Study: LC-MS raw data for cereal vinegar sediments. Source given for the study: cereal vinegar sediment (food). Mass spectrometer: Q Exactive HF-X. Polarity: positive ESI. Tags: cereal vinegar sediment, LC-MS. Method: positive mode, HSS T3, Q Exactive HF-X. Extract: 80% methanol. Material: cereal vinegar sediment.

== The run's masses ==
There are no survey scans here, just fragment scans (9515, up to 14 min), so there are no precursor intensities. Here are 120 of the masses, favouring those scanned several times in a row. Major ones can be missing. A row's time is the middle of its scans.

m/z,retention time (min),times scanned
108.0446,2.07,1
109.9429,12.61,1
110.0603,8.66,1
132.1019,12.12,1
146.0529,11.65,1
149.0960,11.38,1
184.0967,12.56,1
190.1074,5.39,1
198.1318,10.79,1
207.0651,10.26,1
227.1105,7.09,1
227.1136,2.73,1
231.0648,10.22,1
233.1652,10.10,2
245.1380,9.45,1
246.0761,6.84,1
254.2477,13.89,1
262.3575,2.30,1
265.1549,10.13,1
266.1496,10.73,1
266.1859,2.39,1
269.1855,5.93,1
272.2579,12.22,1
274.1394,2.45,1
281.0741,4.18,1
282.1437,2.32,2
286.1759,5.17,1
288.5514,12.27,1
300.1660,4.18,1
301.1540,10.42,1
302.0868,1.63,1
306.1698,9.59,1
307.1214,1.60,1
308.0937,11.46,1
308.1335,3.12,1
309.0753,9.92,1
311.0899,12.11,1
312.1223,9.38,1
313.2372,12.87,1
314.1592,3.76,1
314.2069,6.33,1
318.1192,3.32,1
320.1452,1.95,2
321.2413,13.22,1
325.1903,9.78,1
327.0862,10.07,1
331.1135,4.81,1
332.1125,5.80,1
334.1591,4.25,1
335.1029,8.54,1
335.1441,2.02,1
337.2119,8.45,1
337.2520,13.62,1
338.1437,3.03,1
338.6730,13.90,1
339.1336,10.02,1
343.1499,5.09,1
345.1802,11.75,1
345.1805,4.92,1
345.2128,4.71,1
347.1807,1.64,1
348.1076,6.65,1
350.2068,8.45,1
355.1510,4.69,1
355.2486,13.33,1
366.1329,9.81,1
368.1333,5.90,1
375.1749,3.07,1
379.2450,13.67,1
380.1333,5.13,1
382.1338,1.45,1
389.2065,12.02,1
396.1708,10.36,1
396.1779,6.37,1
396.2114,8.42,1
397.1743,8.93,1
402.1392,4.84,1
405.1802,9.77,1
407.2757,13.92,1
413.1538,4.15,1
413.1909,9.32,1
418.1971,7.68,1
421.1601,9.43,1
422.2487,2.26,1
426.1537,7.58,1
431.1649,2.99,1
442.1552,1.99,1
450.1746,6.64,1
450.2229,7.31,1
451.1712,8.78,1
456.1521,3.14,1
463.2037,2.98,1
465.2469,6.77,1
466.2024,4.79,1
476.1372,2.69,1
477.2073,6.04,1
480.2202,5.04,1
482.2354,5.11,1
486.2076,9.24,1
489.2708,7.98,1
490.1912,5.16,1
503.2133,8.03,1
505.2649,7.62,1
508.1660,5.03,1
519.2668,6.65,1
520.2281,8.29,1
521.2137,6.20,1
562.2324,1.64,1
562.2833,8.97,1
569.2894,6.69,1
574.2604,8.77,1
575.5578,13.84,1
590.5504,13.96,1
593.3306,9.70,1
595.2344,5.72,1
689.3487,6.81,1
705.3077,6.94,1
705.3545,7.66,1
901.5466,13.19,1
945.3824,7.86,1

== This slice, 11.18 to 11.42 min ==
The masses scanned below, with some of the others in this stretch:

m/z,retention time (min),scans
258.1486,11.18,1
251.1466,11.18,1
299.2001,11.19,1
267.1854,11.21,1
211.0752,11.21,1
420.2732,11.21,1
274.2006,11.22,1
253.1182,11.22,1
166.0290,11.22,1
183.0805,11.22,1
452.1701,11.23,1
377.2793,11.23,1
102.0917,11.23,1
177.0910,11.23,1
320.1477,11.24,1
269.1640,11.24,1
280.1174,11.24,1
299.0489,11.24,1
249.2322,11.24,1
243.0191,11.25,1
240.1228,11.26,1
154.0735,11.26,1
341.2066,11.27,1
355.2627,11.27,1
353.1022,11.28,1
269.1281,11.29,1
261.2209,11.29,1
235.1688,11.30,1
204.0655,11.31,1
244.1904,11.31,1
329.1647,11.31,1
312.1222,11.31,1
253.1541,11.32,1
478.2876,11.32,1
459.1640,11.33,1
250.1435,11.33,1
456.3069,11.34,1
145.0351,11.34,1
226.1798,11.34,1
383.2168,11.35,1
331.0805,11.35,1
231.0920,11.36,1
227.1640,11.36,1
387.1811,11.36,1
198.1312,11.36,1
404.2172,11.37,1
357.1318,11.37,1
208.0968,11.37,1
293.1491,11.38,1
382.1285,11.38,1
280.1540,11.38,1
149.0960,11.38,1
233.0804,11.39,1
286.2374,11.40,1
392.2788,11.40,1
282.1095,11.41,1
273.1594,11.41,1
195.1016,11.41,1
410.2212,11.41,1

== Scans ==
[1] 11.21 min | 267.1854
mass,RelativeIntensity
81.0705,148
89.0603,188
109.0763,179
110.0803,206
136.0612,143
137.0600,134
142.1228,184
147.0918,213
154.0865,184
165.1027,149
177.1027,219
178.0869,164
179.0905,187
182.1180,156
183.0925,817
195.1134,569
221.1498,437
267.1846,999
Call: Small ions: 147.0918 C9H11N2+, 109.0763 C6H9N2+, 89.0603 C4H9O2+, 81.0705 C6H9+. Possible markers: 89.0603 (polyethylene glycol unit).

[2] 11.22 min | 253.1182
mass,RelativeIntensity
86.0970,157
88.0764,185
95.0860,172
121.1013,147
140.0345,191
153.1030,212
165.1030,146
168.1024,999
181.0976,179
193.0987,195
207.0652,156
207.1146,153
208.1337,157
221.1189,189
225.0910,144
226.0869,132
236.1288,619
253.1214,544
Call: Best ion formula, uncertain: C12H17N2O4+.
Annotated peaks: 86.0970 C5H12N+; 88.0764 C4H10NO+; 95.0860 C7H11+; 121.1013 C9H13+; 140.0345 C6H6NO3+; 153.1030 C8H13N2O+; 165.1030 C9H13N2O+ (C3H4O3 lost); 168.1024 C9H14NO2+ (C3H3NO2 lost); 181.0976 C9H13N2O2+ (C3H4O2 lost); 193.0987 C10H13N2O2+ (C2H4O2 lost); 207.0652 C11H11O4+ (CH6N2 lost); 207.1146 C11H15N2O2+ (CH2O2 lost); 253.1214 C12H17N2O4+ (precursor)

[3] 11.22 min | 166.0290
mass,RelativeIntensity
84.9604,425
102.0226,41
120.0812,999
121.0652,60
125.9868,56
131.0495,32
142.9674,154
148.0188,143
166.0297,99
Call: Losses from the precursor: H2O to 148.0188.

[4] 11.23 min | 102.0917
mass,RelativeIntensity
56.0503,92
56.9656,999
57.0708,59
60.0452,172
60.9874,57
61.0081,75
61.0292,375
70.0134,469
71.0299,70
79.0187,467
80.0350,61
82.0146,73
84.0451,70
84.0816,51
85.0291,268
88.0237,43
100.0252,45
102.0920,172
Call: Best ion formula, uncertain: C5H12NO+. The call may need more than this one scan. Some main peaks are unassigned, so the spectrum may be mixed.

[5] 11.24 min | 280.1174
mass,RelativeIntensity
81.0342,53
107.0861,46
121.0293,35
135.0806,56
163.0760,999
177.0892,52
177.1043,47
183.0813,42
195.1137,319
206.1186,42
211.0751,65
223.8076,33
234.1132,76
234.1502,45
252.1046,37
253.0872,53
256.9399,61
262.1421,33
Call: Composition C14H18NO5+; not identified further.
Annotated peaks: 81.0342 C5H5O+; 107.0861 C8H11+; 135.0806 C9H11O+; 163.0760 C10H11O2+; 183.0813 C13H11O+; 206.1186 C12H16NO2+ (C2H2O3 lost); 234.1132 C13H16NO3+ (CH2O2 lost)

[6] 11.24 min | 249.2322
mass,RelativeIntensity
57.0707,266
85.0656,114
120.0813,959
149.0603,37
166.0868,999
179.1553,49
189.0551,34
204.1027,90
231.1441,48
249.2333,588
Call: Small ions: 120.0813 C8H10N+, 57.0707 C4H9+. Possible markers: 120.0813 (phenylalanine immonium).

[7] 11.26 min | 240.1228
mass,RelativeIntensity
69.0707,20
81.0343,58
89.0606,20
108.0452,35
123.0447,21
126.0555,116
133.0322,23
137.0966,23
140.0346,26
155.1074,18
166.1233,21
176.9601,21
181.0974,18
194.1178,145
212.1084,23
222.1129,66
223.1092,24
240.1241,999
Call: C12H18NO4+; most likely C12H17NO4 as [M+H]+. No structure assigned.
Annotated peaks: 69.0707 C5H9+; 81.0343 C5H5O+; 89.0606 C4H9O2+; 108.0452 C6H6NO+; 123.0447 C7H7O2+; 126.0555 C6H8NO2+; 137.0966 C9H13O+; 140.0346 C6H6NO3+; 155.1074 C9H15O2+ (C3H3NO2 lost); 166.1233 C10H16NO+ (C2H2O3 lost); 194.1178 C11H16NO2+ (CH2O2 lost); 222.1129 C12H16NO3+ (H2O lost); 240.1241 C12H18NO4+ (precursor)

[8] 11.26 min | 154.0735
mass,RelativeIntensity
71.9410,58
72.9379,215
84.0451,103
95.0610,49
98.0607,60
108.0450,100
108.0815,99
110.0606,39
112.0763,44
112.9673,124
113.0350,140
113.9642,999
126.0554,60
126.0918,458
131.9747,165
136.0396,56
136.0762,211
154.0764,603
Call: Small ions: 126.0554 C6H8NO2+, 113.0350 C4H5N2O2+, 108.0815 C7H10N+, 108.0450 C6H6NO+, 98.0607 C5H8NO+, 84.0451 C4H6NO+.

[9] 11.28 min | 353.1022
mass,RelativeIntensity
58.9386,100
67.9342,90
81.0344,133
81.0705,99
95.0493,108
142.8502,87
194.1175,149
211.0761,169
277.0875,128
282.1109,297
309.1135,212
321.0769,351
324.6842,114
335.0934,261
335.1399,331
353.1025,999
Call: Losses from the precursor: H2O to 335.0934, CH4O to 321.0769, CO2 to 309.1135. Small ions: 95.0493 C6H7O+, 81.0705 C6H9+, 81.0344 C5H5O+.

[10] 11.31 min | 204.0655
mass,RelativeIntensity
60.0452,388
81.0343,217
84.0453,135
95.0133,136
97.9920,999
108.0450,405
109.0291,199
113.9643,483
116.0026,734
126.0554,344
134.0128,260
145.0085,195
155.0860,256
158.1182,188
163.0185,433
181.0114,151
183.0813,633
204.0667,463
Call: Small ions: 126.0554 C6H8NO2+, 109.0291 C6H5O2+, 108.0450 C6H6NO+, 95.0133 C5H3O2+, 84.0453 C4H6NO+, 81.0343 C5H5O+, 60.0452 C2H6NO+.

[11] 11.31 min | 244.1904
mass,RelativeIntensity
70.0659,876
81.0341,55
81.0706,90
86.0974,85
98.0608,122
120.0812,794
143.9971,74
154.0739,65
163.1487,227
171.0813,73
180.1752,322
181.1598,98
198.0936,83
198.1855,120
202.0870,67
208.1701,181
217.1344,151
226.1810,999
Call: C13H26NO3+; most likely C13H25NO3 as [M+H]+. No structure assigned.
Annotated peaks: 70.0659 C4H8N+; 81.0341 C5H5O+; 81.0706 C6H9+; 86.0974 C5H12N+; 98.0608 C5H8NO+; 120.0812 C8H10N+; 163.1487 C12H19+; 180.1752 C12H22N+ (CH2O2 + H2O lost); 181.1598 C12H21O+ (CH5NO2 lost); 198.1855 C12H24NO+ (CH2O2 lost); 208.1701 C13H22NO+ (2 H2O lost); 226.1810 C13H24NO2+ (H2O lost)

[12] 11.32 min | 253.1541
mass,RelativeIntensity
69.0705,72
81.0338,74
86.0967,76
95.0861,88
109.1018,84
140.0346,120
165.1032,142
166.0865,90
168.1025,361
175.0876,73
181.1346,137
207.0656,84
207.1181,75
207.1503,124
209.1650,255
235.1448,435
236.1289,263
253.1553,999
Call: Best ion formula, uncertain: C13H21N2O3+. A better scan would help confirm this.
Annotated peaks: 69.0705 C5H9+; 81.0338 C5H5O+; 86.0967 C5H12N+; 95.0861 C7H11+; 109.1018 C8H13+; 140.0346 C6H6NO3+; 165.1032 C9H13N2O+ (C4H8O2 lost); 166.0865 C9H12NO2+ (C4H9NO lost); 168.1025 C9H14NO2+ (C4H7NO lost); 175.0876 C10H11N2O+; 181.1346 C10H17N2O+ (C3H4O2 lost); 207.1503 C12H19N2O+ (CH2O2 lost); 209.1650 C12H21N2O+ (CO2 lost); 235.1448 C13H19N2O2+ (H2O lost); 236.1289 C13H18NO3+ (NH3 lost); 253.1553 C13H21N2O3+ (precursor)

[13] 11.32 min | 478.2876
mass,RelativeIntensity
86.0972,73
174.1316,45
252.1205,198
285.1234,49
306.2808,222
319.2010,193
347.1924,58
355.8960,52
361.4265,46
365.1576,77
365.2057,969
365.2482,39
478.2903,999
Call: C23H41N3NaO6+; most likely C23H41N3O6 as [M+Na]+. No structure assigned.
Annotated peaks: 86.0972 C5H12N+; 252.1205 C8H18N3O6+; 306.2808 C20H36NO+; 319.2010 C16H28N2NaO3+; 365.2057 C17H30N2NaO5+; 478.2903 C23H41N3NaO6+ (precursor)

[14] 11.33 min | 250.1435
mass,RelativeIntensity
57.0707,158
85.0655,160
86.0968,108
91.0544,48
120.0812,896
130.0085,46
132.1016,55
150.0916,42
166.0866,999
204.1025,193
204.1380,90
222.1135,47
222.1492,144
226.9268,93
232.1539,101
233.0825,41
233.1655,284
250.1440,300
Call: Composition C14H20NO3+; not identified further.
Annotated peaks: 57.0707 C4H9+; 85.0655 C5H9O+; 86.0968 C5H12N+; 91.0544 C7H7+; 120.0812 C8H10N+; 132.1016 C6H14NO2+; 150.0916 C9H12NO+; 166.0866 C9H12NO2+ (C5H8O lost); 204.1025 C12H14NO2+ (C2H6O lost); 222.1135 C12H16NO3+ (C2H4 lost); 222.1492 C13H20NO2+ (CO lost); 250.1440 C14H20NO3+ (precursor)

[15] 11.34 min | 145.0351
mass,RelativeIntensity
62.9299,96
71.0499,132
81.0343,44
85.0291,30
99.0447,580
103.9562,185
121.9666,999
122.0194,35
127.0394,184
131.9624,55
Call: No confident match or formula.

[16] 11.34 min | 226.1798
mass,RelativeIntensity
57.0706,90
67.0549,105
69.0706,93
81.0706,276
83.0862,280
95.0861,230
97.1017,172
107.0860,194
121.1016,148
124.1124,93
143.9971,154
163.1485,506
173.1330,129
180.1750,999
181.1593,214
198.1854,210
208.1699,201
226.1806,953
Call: Elutes with scan 11, and together they fit one molecule, C13H25NO3, as [M+H]+ there and [M+H-H2O]+ here. The ion is then C13H24NO2+.
Annotated peaks: 57.0706 C4H9+; 67.0549 C5H7+; 69.0706 C5H9+; 81.0706 C6H9+; 83.0862 C6H11+; 95.0861 C7H11+; 97.1017 C7H13+; 107.0860 C8H11+; 121.1016 C9H13+; 124.1124 C8H14N+; 163.1485 C12H19+ (CH5NO2 lost); 173.1330 C13H17+ (2 H2O + NH3 lost); 180.1750 C12H22N+ (CH2O2 lost); 181.1593 C12H21O+ (CH3NO lost); 198.1854 C12H24NO+ (CO lost); 208.1699 C13H22NO+ (H2O lost); 226.1806 C13H24NO2+ (precursor)

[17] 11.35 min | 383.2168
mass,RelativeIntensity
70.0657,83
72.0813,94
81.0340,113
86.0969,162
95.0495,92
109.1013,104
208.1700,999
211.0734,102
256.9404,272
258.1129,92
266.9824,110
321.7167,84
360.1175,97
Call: Small ions: 109.1013 C8H13+, 95.0495 C6H7O+, 86.0969 C5H12N+, 81.0340 C5H5O+, 72.0813 C4H10N+, 70.0657 C4H8N+. Possible markers: 86.0969 (leucine or isoleucine immonium). Ranked ion formulas (unconfirmed): C19H31N2O6+ 0.13.

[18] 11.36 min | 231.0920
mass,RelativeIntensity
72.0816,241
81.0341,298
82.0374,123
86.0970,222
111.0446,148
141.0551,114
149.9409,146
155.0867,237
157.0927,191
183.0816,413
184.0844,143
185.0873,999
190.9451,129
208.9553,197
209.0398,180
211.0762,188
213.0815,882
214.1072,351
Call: Losses from the precursor: H2O to 213.0815, CH2O2 to 185.0873, C2H2O3 to 157.0927. Small ions: 155.0867 C12H11+, 111.0446 C6H7O2+, 86.0970 C5H12N+, 81.0341 C5H5O+, 72.0816 C4H10N+. Possible markers: 86.0970 (leucine or isoleucine immonium).

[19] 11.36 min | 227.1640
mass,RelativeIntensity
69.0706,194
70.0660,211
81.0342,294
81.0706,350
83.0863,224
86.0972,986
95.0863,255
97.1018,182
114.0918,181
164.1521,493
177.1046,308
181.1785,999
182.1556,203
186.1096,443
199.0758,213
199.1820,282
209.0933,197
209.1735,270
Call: Appears at about the same time as scan 11, and together they fit one molecule, C13H25NO3, as [M+H]+ there and [M+H-NH3]+ here. From this scan alone: Small ions: 97.1018 C7H13+, 95.0863 C7H11+, 83.0863 C6H11+, 81.0706 C6H9+, 81.0342 C5H5O+, 69.0706 C5H9+.

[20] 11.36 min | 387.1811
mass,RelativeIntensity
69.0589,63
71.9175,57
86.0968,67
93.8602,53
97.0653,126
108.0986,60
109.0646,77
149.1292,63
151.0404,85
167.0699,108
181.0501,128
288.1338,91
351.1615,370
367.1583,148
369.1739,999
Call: Losses from the precursor: 2 H2O to 351.1615. Ranked ion formulas (unconfirmed): C23H23N4O2+ 0.61. Top candidate: [M+H]+ of C23H22N4O2. Assuming C23H23N4O2+: assigned product ions: 369.1739 C23H21N4O+, 351.1615 C23H19N4+, 109.0646 C7H9O+, 97.0653 C6H9O+, 86.0968 C5H12N+.

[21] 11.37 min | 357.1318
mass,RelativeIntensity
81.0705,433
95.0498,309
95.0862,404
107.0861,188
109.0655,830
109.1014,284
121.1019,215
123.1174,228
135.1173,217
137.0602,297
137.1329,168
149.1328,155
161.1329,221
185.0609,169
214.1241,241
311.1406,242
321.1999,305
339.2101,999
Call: Best ion formula, uncertain: C19H18N4NaO2+.
Annotated peaks: 81.0705 C6H9+; 95.0498 C6H7O+; 95.0862 C7H11+; 107.0861 C8H11+; 109.0655 C7H9O+; 109.1014 C8H13+; 121.1019 C9H13+; 137.0602 C8H9O2+; 185.0609 C12H9O2+; 214.1241 C14H16NO+

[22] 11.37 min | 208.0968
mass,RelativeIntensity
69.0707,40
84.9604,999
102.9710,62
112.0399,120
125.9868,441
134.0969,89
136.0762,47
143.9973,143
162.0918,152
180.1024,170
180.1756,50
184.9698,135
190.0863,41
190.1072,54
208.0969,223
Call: Best ion formula, uncertain: C11H14NO3+. The call may need more than this one scan. Some main peaks are unassigned, so the spectrum may be mixed.

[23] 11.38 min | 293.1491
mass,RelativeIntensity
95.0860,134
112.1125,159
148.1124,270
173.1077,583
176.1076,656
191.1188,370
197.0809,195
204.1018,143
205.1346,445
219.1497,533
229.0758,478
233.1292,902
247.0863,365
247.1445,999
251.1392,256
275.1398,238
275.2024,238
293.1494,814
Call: C15H21N2O4+; most likely C15H20N2O4 as [M+H]+. No structure assigned.
Annotated peaks: 95.0860 C7H11+; 112.1125 C7H14N+; 148.1124 C10H14N+; 173.1077 C11H13N2+; 176.1076 C11H14NO+; 191.1188 C11H15N2O+; 197.0809 C10H13O4+ (C5H8N2 lost); 205.1346 C12H17N2O+ (C3H4O3 lost); 219.1497 C13H19N2O+ (C2H2O3 lost); 233.1292 C13H17N2O2+ (C2H4O2 lost); 247.1445 C14H19N2O2+ (CH2O2 lost); 251.1392 C13H19N2O3+ (C2H2O lost); 275.1398 C15H19N2O3+ (H2O lost); 293.1494 C15H21N2O4+ (precursor)

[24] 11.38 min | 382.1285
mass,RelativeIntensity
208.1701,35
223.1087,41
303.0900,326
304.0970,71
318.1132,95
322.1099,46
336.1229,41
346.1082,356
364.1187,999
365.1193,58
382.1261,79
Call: Composition C21H20NO6+; not identified further.
Annotated peaks: 303.0900 C19H13NO3+•; 304.0970 C19H14NO3+ (C2H6O3 lost); 318.1132 C20H16NO3+ (CH2O2 + H2O lost); 322.1099 C19H16NO4+ (C2H4O2 lost); 346.1082 C21H16NO4+ (2 H2O lost); 364.1187 C21H18NO5+ (H2O lost); 382.1261 C21H20NO6+ (precursor)

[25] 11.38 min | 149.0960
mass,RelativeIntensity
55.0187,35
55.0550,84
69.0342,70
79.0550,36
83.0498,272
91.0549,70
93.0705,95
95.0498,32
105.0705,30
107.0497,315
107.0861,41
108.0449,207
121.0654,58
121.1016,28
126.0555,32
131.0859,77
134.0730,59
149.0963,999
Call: Composition C10H13O+; not identified further.
Annotated peaks: 55.0187 C3H3O+ (C7H10 lost); 55.0550 C4H7+ (C6H6O lost); 69.0342 C4H5O+ (C6H8 lost); 79.0550 C6H7+ (C4H6O lost); 83.0498 C5H7O+ (C5H6 lost); 91.0549 C7H7+ (C3H6O lost); 93.0705 C7H9+ (C3H4O lost); 95.0498 C6H7O+ (C4H6 lost); 105.0705 C8H9+ (C2H4O lost); 107.0497 C7H7O+ (C3H6 lost); 107.0861 C8H11+ (C2H2O lost); 121.0654 C8H9O+ (C2H4 lost); 121.1016 C9H13+ (CO lost); 131.0859 C10H11+ (H2O lost); 134.0730 C9H10O+•; 149.0963 C10H13O+ (precursor)

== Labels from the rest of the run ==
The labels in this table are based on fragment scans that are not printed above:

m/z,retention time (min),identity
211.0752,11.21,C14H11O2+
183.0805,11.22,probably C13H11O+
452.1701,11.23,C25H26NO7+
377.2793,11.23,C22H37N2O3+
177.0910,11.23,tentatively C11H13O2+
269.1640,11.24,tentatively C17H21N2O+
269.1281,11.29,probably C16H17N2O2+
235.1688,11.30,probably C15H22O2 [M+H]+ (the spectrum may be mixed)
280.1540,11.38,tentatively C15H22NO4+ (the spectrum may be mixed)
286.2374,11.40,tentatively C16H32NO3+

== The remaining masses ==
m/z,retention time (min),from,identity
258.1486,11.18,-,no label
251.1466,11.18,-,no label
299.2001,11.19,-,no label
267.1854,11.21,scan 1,no label
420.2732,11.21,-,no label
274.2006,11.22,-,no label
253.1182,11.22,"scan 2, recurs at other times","tentatively C12H17N2O4+ (perhaps background, or a peak's tail)"
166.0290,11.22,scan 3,no label
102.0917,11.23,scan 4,tentatively C5H12NO+ (the spectrum may be mixed)
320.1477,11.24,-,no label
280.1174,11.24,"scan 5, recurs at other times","C14H18NO5+ (perhaps background, or a peak's tail)"
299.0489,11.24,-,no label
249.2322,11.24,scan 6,no label
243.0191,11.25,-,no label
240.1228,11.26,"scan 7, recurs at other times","probably C12H17NO4 [M+H]+ (perhaps background, or a peak's tail)"
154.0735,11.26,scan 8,no label
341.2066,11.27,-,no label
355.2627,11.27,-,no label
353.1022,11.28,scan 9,no label
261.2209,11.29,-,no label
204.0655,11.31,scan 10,no label
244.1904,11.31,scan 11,probably C13H25NO3 [M+H]+
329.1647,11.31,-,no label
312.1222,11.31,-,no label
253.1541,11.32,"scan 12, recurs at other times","tentatively C13H21N2O3+ (perhaps background, or a peak's tail)"
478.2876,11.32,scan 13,probably C23H41N3O6 [M+Na]+
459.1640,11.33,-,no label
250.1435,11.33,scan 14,C14H20NO3+
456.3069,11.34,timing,probably [M+H]+ of the molecule that gives 478.2876 (C23H41N3O6)
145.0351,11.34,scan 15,no label
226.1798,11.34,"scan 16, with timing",probably [M+H-H2O]+ of the molecule that gives 244.1904 (C13H25NO3)
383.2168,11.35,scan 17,no label
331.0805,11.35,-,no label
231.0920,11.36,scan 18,no label
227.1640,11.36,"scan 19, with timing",probably [M+H-NH3]+ of the molecule that gives 244.1904 (C13H25NO3)
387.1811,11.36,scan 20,no label
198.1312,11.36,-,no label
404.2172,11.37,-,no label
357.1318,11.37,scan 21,tentatively C19H18N4NaO2+
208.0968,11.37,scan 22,tentatively C11H14NO3+ (the spectrum may be mixed)
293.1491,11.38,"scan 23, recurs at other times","probably C15H20N2O4 [M+H]+ (perhaps background, or a peak's tail)"
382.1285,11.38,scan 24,C21H20NO6+
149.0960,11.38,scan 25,C10H13O+
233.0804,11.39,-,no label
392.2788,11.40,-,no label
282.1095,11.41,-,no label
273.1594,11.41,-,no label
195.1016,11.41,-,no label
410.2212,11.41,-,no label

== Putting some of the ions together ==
- At 11.31 min, 3 masses probably come from one molecule, C13H25NO3: 244.1904 [M+H]+, 226.1798 [M+H-H2O]+ and 227.1640 [M+H-NH3]+.
- At 11.32 min, 2 masses probably come from one molecule, C23H41N3O6: 478.2876 [M+Na]+ and 456.3069 [M+H]+.